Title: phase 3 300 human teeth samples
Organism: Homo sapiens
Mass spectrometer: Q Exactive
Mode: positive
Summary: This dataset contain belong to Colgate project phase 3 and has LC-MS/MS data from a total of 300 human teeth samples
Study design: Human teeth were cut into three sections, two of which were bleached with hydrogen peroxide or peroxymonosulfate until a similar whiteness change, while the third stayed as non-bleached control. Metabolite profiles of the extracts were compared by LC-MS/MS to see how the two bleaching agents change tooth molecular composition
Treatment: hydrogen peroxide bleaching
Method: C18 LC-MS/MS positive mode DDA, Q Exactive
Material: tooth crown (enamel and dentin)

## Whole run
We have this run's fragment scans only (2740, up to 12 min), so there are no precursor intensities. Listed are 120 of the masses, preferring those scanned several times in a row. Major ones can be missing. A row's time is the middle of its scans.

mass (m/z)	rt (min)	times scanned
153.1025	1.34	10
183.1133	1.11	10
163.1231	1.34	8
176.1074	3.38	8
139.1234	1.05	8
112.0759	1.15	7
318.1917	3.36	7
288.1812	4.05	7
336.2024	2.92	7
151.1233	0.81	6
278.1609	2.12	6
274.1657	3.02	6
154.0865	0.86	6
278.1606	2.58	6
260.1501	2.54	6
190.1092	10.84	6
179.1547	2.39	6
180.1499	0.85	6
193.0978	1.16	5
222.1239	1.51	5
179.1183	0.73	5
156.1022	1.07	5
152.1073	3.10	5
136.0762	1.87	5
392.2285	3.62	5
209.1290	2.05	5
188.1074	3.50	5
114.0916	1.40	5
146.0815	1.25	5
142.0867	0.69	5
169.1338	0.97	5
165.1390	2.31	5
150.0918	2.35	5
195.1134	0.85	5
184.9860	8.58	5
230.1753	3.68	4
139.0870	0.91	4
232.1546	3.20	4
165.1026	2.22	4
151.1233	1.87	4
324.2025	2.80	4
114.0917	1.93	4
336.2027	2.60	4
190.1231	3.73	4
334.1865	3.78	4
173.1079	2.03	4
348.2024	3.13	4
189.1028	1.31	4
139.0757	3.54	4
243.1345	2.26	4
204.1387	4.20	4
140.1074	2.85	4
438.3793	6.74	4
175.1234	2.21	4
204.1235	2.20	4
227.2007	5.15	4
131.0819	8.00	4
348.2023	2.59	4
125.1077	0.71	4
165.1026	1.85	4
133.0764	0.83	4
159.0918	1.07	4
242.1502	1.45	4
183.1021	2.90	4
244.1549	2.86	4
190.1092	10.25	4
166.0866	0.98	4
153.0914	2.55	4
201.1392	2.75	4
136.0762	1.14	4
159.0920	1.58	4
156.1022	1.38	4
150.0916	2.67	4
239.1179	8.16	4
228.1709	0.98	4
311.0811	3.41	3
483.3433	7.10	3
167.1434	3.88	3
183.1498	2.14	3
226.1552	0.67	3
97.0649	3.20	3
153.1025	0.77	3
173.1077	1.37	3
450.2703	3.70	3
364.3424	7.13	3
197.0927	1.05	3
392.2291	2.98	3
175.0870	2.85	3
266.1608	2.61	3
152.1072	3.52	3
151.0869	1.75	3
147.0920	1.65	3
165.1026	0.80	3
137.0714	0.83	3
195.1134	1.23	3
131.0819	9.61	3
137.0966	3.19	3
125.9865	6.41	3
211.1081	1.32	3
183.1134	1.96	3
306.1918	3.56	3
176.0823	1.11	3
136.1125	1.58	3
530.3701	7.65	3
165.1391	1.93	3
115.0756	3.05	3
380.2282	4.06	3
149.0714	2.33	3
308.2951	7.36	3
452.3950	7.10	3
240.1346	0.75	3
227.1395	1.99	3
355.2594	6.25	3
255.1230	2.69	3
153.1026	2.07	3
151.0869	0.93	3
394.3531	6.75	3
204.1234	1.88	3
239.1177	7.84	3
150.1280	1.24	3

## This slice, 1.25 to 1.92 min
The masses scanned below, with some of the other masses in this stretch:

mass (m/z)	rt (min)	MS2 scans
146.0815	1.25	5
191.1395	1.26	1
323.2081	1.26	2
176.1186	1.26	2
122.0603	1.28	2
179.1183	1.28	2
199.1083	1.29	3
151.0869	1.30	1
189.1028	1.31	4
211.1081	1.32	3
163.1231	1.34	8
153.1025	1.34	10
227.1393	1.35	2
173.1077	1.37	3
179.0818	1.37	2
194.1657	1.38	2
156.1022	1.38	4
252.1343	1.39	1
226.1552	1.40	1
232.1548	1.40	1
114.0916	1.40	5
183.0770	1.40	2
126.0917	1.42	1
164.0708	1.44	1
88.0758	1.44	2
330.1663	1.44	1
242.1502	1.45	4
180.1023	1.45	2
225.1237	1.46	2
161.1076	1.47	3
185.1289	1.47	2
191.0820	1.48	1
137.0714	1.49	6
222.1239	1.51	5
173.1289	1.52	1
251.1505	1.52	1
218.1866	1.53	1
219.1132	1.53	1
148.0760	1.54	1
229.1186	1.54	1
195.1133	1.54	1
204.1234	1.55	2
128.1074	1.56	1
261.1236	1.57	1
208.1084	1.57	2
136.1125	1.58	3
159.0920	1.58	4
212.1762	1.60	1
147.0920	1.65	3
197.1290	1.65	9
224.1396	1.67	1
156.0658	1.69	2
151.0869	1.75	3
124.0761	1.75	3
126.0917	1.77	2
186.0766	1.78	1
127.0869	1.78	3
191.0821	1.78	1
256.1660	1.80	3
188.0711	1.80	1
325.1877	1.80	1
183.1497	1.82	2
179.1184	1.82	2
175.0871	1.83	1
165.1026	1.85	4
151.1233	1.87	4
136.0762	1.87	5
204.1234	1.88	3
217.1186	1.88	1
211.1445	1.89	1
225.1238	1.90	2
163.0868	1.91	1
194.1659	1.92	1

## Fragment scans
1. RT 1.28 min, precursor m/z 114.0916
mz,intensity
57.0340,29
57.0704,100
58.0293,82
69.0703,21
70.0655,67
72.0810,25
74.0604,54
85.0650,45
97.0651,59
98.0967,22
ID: Composition C6H12NO+; not identified further. May be an in-source fragment. Estimated probability 1.00.
Peak formulas, by exact mass:
  57.0340 = C3H5O+ (loss of C3H7N)
  57.0704 = C4H9+ (loss of C2H3NO)
  58.0293 = C2H4NO+ (loss of C4H8)
  69.0703 = C5H9+ (loss of CH3NO)
  70.0655 = C4H8N+ (loss of C2H4O)
  72.0810 = C4H10N+ (loss of C2H2O)
  74.0604 = C3H8NO+ (loss of C3H4)
  85.0650 = C5H9O+ (loss of CH3N)
  97.0651 = C6H9O+ (loss of NH3)

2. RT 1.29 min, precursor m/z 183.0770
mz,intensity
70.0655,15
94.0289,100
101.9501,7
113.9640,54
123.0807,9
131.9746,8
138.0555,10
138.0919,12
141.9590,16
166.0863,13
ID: Ion C8H11N2O3+, likely [M+H]+ of C8H10N2O3; structure open. Estimated probability 0.93. Class: Carboxylic acids and derivatives.
Structure candidates for C8H10N2O3 [M+H]+, most likely first:
  0.14 2-(1H-pyrrole-2-carbonylamino)propanoic acid, CC(NC(=O)c1ccc[nH]1)C(=O)O
  0.86 other
Peak formulas, by exact mass:
  70.0655 = C4H8N+ (loss of C4H3NO3)
  94.0289 = C5H4NO+ (loss of C3H7NO2)
  138.0555 = C7H8NO2+ (loss of CH3NO)

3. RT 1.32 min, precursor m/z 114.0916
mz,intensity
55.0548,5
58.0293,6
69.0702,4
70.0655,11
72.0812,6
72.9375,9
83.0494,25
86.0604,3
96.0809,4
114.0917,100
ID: Composition C6H12NO+; not identified further. May be an in-source fragment. Estimated probability 1.00.
Peak formulas, by exact mass:
  55.0548 = C4H7+ (loss of C2H5NO)
  58.0293 = C2H4NO+ (loss of C4H8)
  69.0702 = C5H9+ (loss of CH3NO)
  70.0655 = C4H8N+ (loss of C2H4O)
  72.0812 = C4H10N+ (loss of C2H2O)
  83.0494 = C5H7O+ (loss of CH5N)
  86.0604 = C4H8NO+ (loss of C2H4)
  96.0809 = C6H10N+ (loss of H2O)
  114.0917 = C6H12NO+ (precursor)

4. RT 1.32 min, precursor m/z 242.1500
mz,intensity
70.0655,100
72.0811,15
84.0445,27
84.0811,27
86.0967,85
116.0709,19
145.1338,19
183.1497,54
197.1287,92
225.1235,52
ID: Best ion formula, uncertain: C11H20N3O3+. This ion alone may not settle the call. Estimated probability 0.85.
Peak formulas, by exact mass:
  70.0655 = C4H8N+ (loss of C7H12N2O3)
  72.0811 = C4H10N+ (loss of C7H10N2O3)
  84.0445 = C4H6NO+ (loss of C7H14N2O2)
  84.0811 = C5H10N+ (loss of C6H10N2O3)
  86.0967 = C5H12N+ (loss of C6H8N2O3)
  116.0709 = C5H10NO2+ (loss of C6H10N2O)
  145.1338 = C7H17N2O+ (loss of C4H3NO2)
  183.1497 = C10H19N2O+ (loss of CHNO2)
  197.1287 = C10H17N2O2+ (loss of CH3NO)
  225.1235 = C11H17N2O3+ (loss of NH3)

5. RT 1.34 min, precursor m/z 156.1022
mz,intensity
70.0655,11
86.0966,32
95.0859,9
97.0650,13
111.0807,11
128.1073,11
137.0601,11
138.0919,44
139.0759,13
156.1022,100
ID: Composition C8H14NO2+; not identified further. Estimated probability 1.00.
Peak formulas, by exact mass:
  70.0655 = C4H8N+ (loss of C4H6O2)
  86.0966 = C5H12N+ (loss of C3H2O2)
  95.0859 = C7H11+ (loss of CH3NO2)
  97.0650 = C6H9O+ (loss of C2H5NO)
  111.0807 = C7H11O+ (loss of CH3NO)
  128.1073 = C7H14NO+ (loss of CO)
  138.0919 = C8H12NO+ (loss of H2O)
  139.0759 = C8H11O2+ (loss of NH3)
  156.1022 = C8H14NO2+ (precursor)

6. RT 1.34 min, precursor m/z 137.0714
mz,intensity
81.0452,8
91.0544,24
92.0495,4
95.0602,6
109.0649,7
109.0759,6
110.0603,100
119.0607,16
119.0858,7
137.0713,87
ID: Composition C7H9N2O+; not identified further. Estimated probability 1.00.
Peak formulas, by exact mass:
  81.0452 = C4H5N2+ (loss of C3H4O)
  92.0495 = C6H6N+ (loss of CH3NO)
  95.0602 = C5H7N2+ (loss of C2H2O)
  109.0759 = C6H9N2+ (loss of CO)
  110.0603 = C6H8NO+ (loss of HCN)
  119.0607 = C7H7N2+ (loss of H2O)
  137.0713 = C7H9N2O+ (precursor)

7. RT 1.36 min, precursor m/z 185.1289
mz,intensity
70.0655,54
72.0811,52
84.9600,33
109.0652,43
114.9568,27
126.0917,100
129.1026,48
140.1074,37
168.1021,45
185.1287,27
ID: Composition C9H17N2O2+; not identified further. Estimated probability 0.97.
Peak formulas, by exact mass:
  70.0655 = C4H8N+ (loss of C5H9NO2)
  72.0811 = C4H10N+ (loss of C5H7NO2)
  109.0652 = C7H9O+ (loss of C2H8N2O)
  126.0917 = C7H12NO+ (loss of C2H5NO)
  129.1026 = C6H13N2O+ (loss of C3H4O)
  140.1074 = C8H14NO+ (loss of CH3NO)
  168.1021 = C9H14NO2+ (loss of NH3)
  185.1287 = C9H17N2O2+ (precursor)

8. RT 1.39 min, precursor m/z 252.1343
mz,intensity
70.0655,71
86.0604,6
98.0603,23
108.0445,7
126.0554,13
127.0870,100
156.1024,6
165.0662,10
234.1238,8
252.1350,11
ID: Ion C12H18N3O3+, likely [M+H]+ of C12H17N3O3; structure open. Estimated probability 0.87.
Peak formulas, by exact mass:
  70.0655 = C4H8N+ (loss of C8H10N2O3)
  86.0604 = C4H8NO+ (loss of C8H10N2O2)
  98.0603 = C5H8NO+ (loss of C7H10N2O2)
  108.0445 = C6H6NO+ (loss of C6H12N2O2)
  126.0554 = C6H8NO2+ (loss of C6H10N2O)
  127.0870 = C6H11N2O+ (loss of C6H7NO2)
  156.1024 = C8H14NO2+ (loss of C4H4N2O)
  165.0662 = C8H9N2O2+ (loss of C4H9NO)
  234.1238 = C12H16N3O2+ (loss of H2O)
  252.1350 = C12H18N3O3+ (precursor)

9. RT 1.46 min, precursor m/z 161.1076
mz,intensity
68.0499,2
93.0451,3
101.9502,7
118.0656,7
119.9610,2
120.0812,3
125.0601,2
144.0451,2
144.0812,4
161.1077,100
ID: Composition C10H13N2+; not identified further. Estimated probability 0.97.
Peak formulas, by exact mass:
  68.0499 = C4H6N+ (loss of C6H7N)
  93.0451 = C5H5N2+ (loss of C5H8)
  118.0656 = C8H8N+ (loss of C2H5N)
  120.0812 = C8H10N+ (loss of C2H3N)
  144.0812 = C10H10N+ (loss of NH3)
  161.1077 = C10H13N2+ (precursor)

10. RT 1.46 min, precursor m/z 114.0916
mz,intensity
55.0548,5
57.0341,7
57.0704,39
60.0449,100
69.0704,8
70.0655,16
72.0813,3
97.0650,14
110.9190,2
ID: Composition C6H12NO+; not identified further. Estimated probability 1.00.
Peak formulas, by exact mass:
  55.0548 = C4H7+ (loss of C2H5NO)
  57.0341 = C3H5O+ (loss of C3H7N)
  57.0704 = C4H9+ (loss of C2H3NO)
  60.0449 = C2H6NO+ (loss of C4H6)
  69.0704 = C5H9+ (loss of CH3NO)
  70.0655 = C4H8N+ (loss of C2H4O)
  97.0650 = C6H9O+ (loss of NH3)

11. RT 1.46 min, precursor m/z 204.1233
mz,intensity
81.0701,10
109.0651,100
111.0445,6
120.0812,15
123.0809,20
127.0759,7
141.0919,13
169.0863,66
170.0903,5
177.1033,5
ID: Ion C9H18NO4+, likely [M+NH4]+ of C9H14O4; structure open. Estimated probability 0.97. Class: Lactones.
Structure candidates for C9H14O4 [M+NH4]+, most likely first:
  0.06 3-(2,2-dimethyl-5-oxooxolan-3-yl)propanoic acid, CC1(C)OC(=O)CC1CCC(=O)O
  0.04 3-hydroxy-5,5-dimethyl-3-(2-oxopropyl)oxolan-2-one, CC(=O)CC1(O)CC(C)(C)OC1=O
  0.90 other
Peak formulas, by exact mass:
  81.0701 = C6H9+ (loss of C3H9NO4)
  109.0651 = C7H9O+
  111.0445 = C6H7O2+
  123.0809 = C8H11O+
  127.0759 = C7H11O2+ (loss of C2H7NO2)
  141.0919 = C8H13O2+ (loss of CH5NO2)
  169.0863 = C9H13O3+ (loss of H2O + NH3)

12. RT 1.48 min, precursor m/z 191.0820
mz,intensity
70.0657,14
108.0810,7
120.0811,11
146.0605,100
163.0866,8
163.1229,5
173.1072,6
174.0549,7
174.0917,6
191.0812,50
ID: Composition C10H11N2O2+; not identified further. Estimated probability 1.00.
Peak formulas, by exact mass:
  70.0657 = C4H8N+ (loss of C6H3NO2)
  108.0810 = C7H10N+ (loss of C3HNO2)
  120.0811 = C8H10N+ (loss of C2HNO2)
  146.0605 = C9H8NO+ (loss of CH3NO)
  163.0866 = C9H11N2O+ (loss of CO)
  174.0549 = C10H8NO2+ (loss of NH3)
  191.0812 = C10H11N2O2+ (precursor)

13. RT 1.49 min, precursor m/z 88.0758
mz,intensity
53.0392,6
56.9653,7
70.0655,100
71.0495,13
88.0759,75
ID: Composition C4H10NO+; not identified further. Estimated probability 1.00.
Peak formulas, by exact mass:
  53.0392 = C4H5+ (loss of H2O + NH3)
  70.0655 = C4H8N+ (loss of H2O)
  71.0495 = C4H7O+ (loss of NH3)
  88.0759 = C4H10NO+ (precursor)

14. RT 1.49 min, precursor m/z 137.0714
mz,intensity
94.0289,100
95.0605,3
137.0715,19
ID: Composition C7H9N2O+; not identified further. Estimated probability 0.98.
Peak formulas, by exact mass:
  94.0289 = C5H4NO+ (loss of C2H5N)
  137.0715 = C7H9N2O+ (precursor)

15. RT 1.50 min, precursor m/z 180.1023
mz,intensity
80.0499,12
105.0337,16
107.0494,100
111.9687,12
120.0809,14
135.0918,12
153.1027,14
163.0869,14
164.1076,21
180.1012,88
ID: Composition C10H14NO2+; not identified further. Estimated probability 1.00.
Peak formulas, by exact mass:
  80.0499 = C5H6N+ (loss of C5H8O2)
  105.0337 = C7H5O+ (loss of C3H9NO)
  107.0494 = C7H7O+ (loss of C3H7NO)
  120.0809 = C8H10N+ (loss of C2H4O2)
  180.1012 = C10H14NO2+ (precursor)

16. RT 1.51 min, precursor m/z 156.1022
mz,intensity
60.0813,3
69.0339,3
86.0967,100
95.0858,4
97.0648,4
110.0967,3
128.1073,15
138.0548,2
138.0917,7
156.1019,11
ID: Composition C8H14NO2+; not identified further. Estimated probability 1.00.
Peak formulas, by exact mass:
  86.0967 = C5H12N+ (loss of C3H2O2)
  128.1073 = C7H14NO+ (loss of CO)
  138.0917 = C8H12NO+ (loss of H2O)
  156.1019 = C8H14NO2+ (precursor)

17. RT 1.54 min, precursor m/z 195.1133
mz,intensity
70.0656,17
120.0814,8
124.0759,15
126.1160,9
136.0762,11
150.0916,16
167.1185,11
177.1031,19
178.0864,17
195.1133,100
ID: Composition C10H15N2O2+; not identified further. Estimated probability 0.95.
Peak formulas, by exact mass:
  70.0656 = C4H8N+ (loss of C6H7NO2)
  120.0814 = C8H10N+ (loss of C2H5NO2)
  124.0759 = C7H10NO+ (loss of C3H5NO)
  136.0762 = C8H10NO+ (loss of C2H5NO)
  150.0916 = C9H12NO+ (loss of CH3NO)
  167.1185 = C9H15N2O+ (loss of CO)
  177.1031 = C10H13N2O+ (loss of H2O)
  178.0864 = C10H12NO2+ (loss of NH3)
  195.1133 = C10H15N2O2+ (precursor)

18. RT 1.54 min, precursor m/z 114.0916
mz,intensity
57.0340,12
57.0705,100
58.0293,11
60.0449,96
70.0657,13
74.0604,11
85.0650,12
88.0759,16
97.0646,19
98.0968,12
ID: Composition C6H12NO+; not identified further. Estimated probability 1.00.
Peak formulas, by exact mass:
  57.0340 = C3H5O+ (loss of C3H7N)
  57.0705 = C4H9+ (loss of C2H3NO)
  58.0293 = C2H4NO+ (loss of C4H8)
  60.0449 = C2H6NO+ (loss of C4H6)
  70.0657 = C4H8N+ (loss of C2H4O)
  74.0604 = C3H8NO+ (loss of C3H4)
  85.0650 = C5H9O+ (loss of CH3N)
  88.0759 = C4H10NO+ (loss of C2H2)
  97.0646 = C6H9O+ (loss of NH3)

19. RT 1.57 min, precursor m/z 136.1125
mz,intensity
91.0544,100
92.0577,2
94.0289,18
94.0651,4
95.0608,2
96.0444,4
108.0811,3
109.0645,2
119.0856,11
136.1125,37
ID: Composition C9H14N+; not identified further. Estimated probability 1.00. Class: Benzene and substituted derivatives.
Peak formulas, by exact mass:
  91.0544 = C7H7+ (loss of C2H7N)
  119.0856 = C9H11+ (loss of NH3)
  136.1125 = C9H14N+ (precursor)

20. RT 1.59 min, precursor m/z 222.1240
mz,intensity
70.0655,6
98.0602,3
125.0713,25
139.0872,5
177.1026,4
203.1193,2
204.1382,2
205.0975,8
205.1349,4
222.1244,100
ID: Composition C11H16N3O2+; not identified further. Estimated probability 1.00.
Peak formulas, by exact mass:
  70.0655 = C4H8N+ (loss of C7H8N2O2)
  98.0602 = C5H8NO+ (loss of C6H8N2O)
  125.0713 = C6H9N2O+ (loss of C5H7NO)
  139.0872 = C7H11N2O+ (loss of C4H5NO)
  177.1026 = C10H13N2O+ (loss of CH3NO)
  205.0975 = C11H13N2O2+ (loss of NH3)
  222.1244 = C11H16N3O2+ (precursor)

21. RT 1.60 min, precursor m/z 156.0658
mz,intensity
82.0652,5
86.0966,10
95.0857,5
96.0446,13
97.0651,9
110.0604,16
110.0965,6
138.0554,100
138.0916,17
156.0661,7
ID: Ion C7H10NO3+, likely [M+H]+ of C7H9NO3; structure open. Estimated probability 0.95.
Structure candidates for C7H9NO3 [M+H]+, most likely first:
  0.21 3-(5-oxo-1,2-dihydropyrrol-4-yl)propanoic acid, O=C(O)CCC1=CCNC1=O
  0.05 3-(5-methyl-1,3-oxazol-4-yl)propanoic acid, Cc1ocnc1CCC(=O)O
  0.74 other
Peak formulas, by exact mass:
  82.0652 = C5H8N+ (loss of C2H2O3)
  96.0446 = C5H6NO+ (loss of C2H4O2)
  97.0651 = C6H9O+ (loss of CHNO2)
  110.0604 = C6H8NO+ (loss of CH2O2)
  138.0554 = C7H8NO2+ (loss of H2O)
  156.0661 = C7H10NO3+ (precursor)

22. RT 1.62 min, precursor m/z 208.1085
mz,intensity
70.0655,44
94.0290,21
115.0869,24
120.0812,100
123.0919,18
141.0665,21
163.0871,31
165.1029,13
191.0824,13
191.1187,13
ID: Composition C10H14N3O2+; not identified further. Estimated probability 0.99.
Peak formulas, by exact mass:
  70.0655 = C4H8N+ (loss of C6H6N2O2)
  94.0290 = C5H4NO+ (loss of C5H10N2O)
  115.0869 = C5H11N2O+ (loss of C5H3NO)
  120.0812 = C8H10N+ (loss of C2H4N2O2)
  123.0919 = C7H11N2+ (loss of C3H3NO2)
  141.0665 = C6H9N2O2+ (loss of C4H5N)
  163.0871 = C9H11N2O+ (loss of CH3NO)
  165.1029 = C9H13N2O+ (loss of HNCO)
  191.0824 = C10H11N2O2+ (loss of NH3)

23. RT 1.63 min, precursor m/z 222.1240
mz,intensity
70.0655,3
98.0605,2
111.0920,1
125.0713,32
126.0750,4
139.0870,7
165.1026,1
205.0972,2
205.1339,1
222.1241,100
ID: Composition C11H16N3O2+; not identified further. Estimated probability 0.99.
Peak formulas, by exact mass:
  70.0655 = C4H8N+ (loss of C7H8N2O2)
  98.0605 = C5H8NO+ (loss of C6H8N2O)
  111.0920 = C6H11N2+ (loss of C5H5NO2)
  125.0713 = C6H9N2O+ (loss of C5H7NO)
  139.0870 = C7H11N2O+ (loss of C4H5NO)
  205.0972 = C11H13N2O2+ (loss of NH3)
  222.1241 = C11H16N3O2+ (precursor)

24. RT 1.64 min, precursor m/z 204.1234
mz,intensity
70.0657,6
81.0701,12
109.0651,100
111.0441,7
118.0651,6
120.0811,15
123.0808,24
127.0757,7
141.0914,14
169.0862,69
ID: Ion C9H18NO4+, likely [M+NH4]+ of C9H14O4; structure open. Estimated probability 0.96. Class: Lactones.
Structure candidates for C9H14O4 [M+NH4]+, most likely first:
  0.06 3-(2,2-dimethyl-5-oxooxolan-3-yl)propanoic acid, CC1(C)OC(=O)CC1CCC(=O)O
  0.04 3-hydroxy-5,5-dimethyl-3-(2-oxopropyl)oxolan-2-one, CC(=O)CC1(O)CC(C)(C)OC1=O
  0.90 other
Peak formulas, by exact mass:
  81.0701 = C6H9+ (loss of C3H9NO4)
  109.0651 = C7H9O+
  111.0441 = C6H7O2+
  123.0808 = C8H11O+
  127.0757 = C7H11O2+ (loss of C2H7NO2)
  141.0914 = C8H13O2+ (loss of CH5NO2)
  169.0862 = C9H13O3+ (loss of H2O + NH3)

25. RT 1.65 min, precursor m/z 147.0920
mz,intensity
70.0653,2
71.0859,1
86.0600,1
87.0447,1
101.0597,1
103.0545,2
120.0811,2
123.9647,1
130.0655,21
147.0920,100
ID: Composition C9H11N2+; not identified further. Estimated probability 1.00.
Peak formulas, by exact mass:
  70.0653 = C4H8N+ (loss of C5H3N)
  103.0545 = C8H7+ (loss of CH4N2)
  120.0811 = C8H10N+ (loss of HCN)
  130.0655 = C9H8N+ (loss of NH3)
  147.0920 = C9H11N2+ (precursor)

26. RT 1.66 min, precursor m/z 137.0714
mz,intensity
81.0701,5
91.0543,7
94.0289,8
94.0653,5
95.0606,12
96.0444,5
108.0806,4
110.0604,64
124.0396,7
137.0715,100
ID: Composition C7H9N2O+; not identified further. Estimated probability 0.98.
Peak formulas, by exact mass:
  81.0701 = C6H9+ (loss of CN2O)
  94.0289 = C5H4NO+ (loss of C2H5N)
  94.0653 = C6H8N+ (loss of HNCO)
  95.0606 = C5H7N2+ (loss of C2H2O)
  96.0444 = C5H6NO+ (loss of C2H3N)
  110.0604 = C6H8NO+ (loss of HCN)
  137.0715 = C7H9N2O+ (precursor)

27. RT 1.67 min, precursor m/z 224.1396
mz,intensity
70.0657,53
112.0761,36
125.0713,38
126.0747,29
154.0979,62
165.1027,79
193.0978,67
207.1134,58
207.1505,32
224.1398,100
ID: Composition C11H18N3O2+; not identified further. Estimated probability 0.95.
Peak formulas, by exact mass:
  70.0657 = C4H8N+ (loss of C7H10N2O2)
  112.0761 = C6H10NO+ (loss of C5H8N2O)
  125.0713 = C6H9N2O+ (loss of C5H9NO)
  154.0979 = C7H12N3O+ (loss of C4H6O)
  165.1027 = C9H13N2O+ (loss of C2H5NO)
  193.0978 = C10H13N2O2+ (loss of CH5N)
  207.1134 = C11H15N2O2+ (loss of NH3)
  224.1398 = C11H18N3O2+ (precursor)

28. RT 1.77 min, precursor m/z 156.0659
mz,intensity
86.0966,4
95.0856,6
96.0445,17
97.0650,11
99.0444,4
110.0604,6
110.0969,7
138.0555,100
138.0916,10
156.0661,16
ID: Ion C7H10NO3+, likely [M+H]+ of C7H9NO3; structure open. Estimated probability 0.96.
Structure candidates for C7H9NO3 [M+H]+, most likely first:
  0.21 3-(5-oxo-1,2-dihydropyrrol-4-yl)propanoic acid, O=C(O)CCC1=CCNC1=O
  0.05 3-(5-methyl-1,3-oxazol-4-yl)propanoic acid, Cc1ocnc1CCC(=O)O
  0.74 other
Peak formulas, by exact mass:
  96.0445 = C5H6NO+ (loss of C2H4O2)
  97.0650 = C6H9O+ (loss of CHNO2)
  99.0444 = C5H7O2+ (loss of C2H3NO)
  110.0604 = C6H8NO+ (loss of CH2O2)
  138.0555 = C7H8NO2+ (loss of H2O)
  156.0661 = C7H10NO3+ (precursor)

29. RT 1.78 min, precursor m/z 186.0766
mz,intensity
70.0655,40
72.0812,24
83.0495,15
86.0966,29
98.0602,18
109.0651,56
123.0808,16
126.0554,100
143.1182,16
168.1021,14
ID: Composition C8H12NO4+; not identified further. Estimated probability 0.97.
Peak formulas, by exact mass:
  70.0655 = C4H8N+ (loss of C4H4O4)
  72.0812 = C4H10N+ (loss of C4H2O4)
  83.0495 = C5H7O+ (loss of C3H5NO3)
  86.0966 = C5H12N+ (loss of C3O4)
  98.0602 = C5H8NO+ (loss of C3H4O3)
  109.0651 = C7H9O+ (loss of CH3NO3)
  126.0554 = C6H8NO2+ (loss of C2H4O2)

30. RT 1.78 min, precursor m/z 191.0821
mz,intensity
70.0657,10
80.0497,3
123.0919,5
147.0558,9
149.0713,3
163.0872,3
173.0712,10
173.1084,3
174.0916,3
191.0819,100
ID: Best ion formula, uncertain: C10H11N2O2+. Estimated probability 0.51.
Peak formulas, by exact mass:
  70.0657 = C4H8N+ (loss of C6H3NO2)
  80.0497 = C5H6N+ (loss of C5H5NO2)
  147.0558 = C8H7N2O+ (loss of C2H4O)
  149.0713 = C8H9N2O+ (loss of C2H2O)
  163.0872 = C9H11N2O+ (loss of CO)
  173.0712 = C10H9N2O+ (loss of H2O)
  191.0819 = C10H11N2O2+ (precursor)

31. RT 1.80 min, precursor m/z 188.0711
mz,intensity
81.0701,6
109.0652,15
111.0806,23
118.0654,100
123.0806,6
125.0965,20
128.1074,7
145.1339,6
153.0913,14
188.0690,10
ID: Composition C11H10NO2+; not identified further. Estimated probability 0.93.
Peak formulas, by exact mass:
  118.0654 = C8H8N+ (loss of C3H2O2)
  188.0690 = C11H10NO2+ (precursor)

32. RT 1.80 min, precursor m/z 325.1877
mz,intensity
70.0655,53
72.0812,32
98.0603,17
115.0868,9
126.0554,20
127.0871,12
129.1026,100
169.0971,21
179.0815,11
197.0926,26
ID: Ion C15H25N4O4+, likely [M+H]+ of C15H24N4O4; structure open. Estimated probability 0.91.
Structure candidates for C15H24N4O4 [M+H]+, most likely first:
  0.16 CC(NC(=O)C1CCCN1C=O)C(=O)NCC(=O)N1CCCC1 (in silico)
  0.84 other
Peak formulas, by exact mass:
  70.0655 = C4H8N+
  72.0812 = C4H10N+
  98.0603 = C5H8NO+
  115.0868 = C5H11N2O+
  126.0554 = C6H8NO2+ (loss of C9H17N3O2)
  127.0871 = C6H11N2O+ (loss of C9H14N2O3)
  129.1026 = C6H13N2O+ (loss of C9H12N2O3)
  169.0971 = C8H13N2O2+ (loss of C7H12N2O2)
  179.0815 = C9H11N2O2+ (loss of C6H14N2O2)
  197.0926 = C9H13N2O3+ (loss of C6H12N2O)

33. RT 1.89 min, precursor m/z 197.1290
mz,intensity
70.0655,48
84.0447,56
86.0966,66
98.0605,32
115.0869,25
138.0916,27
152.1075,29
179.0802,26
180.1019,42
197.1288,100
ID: Composition C10H17N2O2+; not identified further. Estimated probability 0.98.
Peak formulas, by exact mass:
  70.0655 = C4H8N+ (loss of C6H9NO2)
  84.0447 = C4H6NO+ (loss of C6H11NO)
  86.0966 = C5H12N+ (loss of C5H5NO2)
  98.0605 = C5H8NO+ (loss of C5H9NO)
  115.0869 = C5H11N2O+ (loss of C5H6O)
  138.0916 = C8H12NO+ (loss of C2H5NO)
  152.1075 = C9H14NO+ (loss of CH3NO)
  180.1019 = C10H14NO2+ (loss of NH3)
  197.1288 = C10H17N2O2+ (precursor)

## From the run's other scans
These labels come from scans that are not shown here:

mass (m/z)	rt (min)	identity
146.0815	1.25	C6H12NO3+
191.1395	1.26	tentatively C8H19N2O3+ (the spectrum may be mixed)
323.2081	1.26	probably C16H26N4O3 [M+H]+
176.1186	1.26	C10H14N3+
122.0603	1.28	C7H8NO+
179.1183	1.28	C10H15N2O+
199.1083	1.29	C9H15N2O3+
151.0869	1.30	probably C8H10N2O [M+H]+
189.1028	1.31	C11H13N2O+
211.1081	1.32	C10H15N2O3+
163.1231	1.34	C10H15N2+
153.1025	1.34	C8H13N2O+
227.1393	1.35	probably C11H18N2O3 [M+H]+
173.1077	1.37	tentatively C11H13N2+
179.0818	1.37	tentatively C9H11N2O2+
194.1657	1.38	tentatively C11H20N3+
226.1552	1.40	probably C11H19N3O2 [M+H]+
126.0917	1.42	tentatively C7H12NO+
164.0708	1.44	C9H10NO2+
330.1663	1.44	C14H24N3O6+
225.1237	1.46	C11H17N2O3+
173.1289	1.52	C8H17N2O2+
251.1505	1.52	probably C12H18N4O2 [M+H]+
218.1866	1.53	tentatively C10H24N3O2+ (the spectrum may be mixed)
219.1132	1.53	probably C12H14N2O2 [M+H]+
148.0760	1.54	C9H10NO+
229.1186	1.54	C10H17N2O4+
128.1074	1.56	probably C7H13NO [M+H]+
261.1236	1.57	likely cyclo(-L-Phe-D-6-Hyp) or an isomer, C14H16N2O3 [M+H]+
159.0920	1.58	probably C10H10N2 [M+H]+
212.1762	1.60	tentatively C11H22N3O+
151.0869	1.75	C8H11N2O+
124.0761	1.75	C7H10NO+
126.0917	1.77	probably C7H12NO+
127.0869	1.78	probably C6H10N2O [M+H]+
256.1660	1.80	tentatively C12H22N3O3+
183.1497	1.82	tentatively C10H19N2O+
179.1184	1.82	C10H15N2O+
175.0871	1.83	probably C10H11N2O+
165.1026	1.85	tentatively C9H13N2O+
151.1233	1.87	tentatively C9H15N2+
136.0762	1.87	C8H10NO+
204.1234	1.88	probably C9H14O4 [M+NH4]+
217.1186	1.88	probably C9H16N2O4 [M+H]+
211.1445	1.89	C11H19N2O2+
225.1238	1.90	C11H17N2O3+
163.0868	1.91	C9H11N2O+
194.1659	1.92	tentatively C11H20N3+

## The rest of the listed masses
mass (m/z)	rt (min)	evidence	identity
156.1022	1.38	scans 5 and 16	C8H14NO2+
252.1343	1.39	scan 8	probably C12H17N3O3 [M+H]+
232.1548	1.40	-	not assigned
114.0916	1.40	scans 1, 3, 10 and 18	C6H12NO+
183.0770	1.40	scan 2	probably C8H10N2O3 [M+H]+
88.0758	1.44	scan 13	C4H10NO+
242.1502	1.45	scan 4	tentatively C11H20N3O3+
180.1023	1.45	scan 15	C10H14NO2+
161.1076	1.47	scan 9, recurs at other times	C10H13N2+ (perhaps background, or a peak's tail)
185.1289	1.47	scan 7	C9H17N2O2+
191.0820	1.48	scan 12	C10H11N2O2+
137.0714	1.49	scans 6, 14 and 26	C7H9N2O+
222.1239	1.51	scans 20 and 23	C11H16N3O2+
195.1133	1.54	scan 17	C10H15N2O2+
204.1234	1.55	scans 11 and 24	probably C9H14O4 [M+NH4]+
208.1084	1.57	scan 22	C10H14N3O2+
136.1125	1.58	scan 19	C9H14N+
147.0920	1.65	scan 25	C9H11N2+
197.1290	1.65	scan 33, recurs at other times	C10H17N2O2+ (perhaps background, or a peak's tail)
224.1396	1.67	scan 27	C11H18N3O2+
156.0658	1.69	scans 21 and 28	probably C7H9NO3 [M+H]+
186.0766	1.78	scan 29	C8H12NO4+
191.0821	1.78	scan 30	tentatively C10H11N2O2+
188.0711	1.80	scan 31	C11H10NO2+
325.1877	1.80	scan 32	probably C15H24N4O4 [M+H]+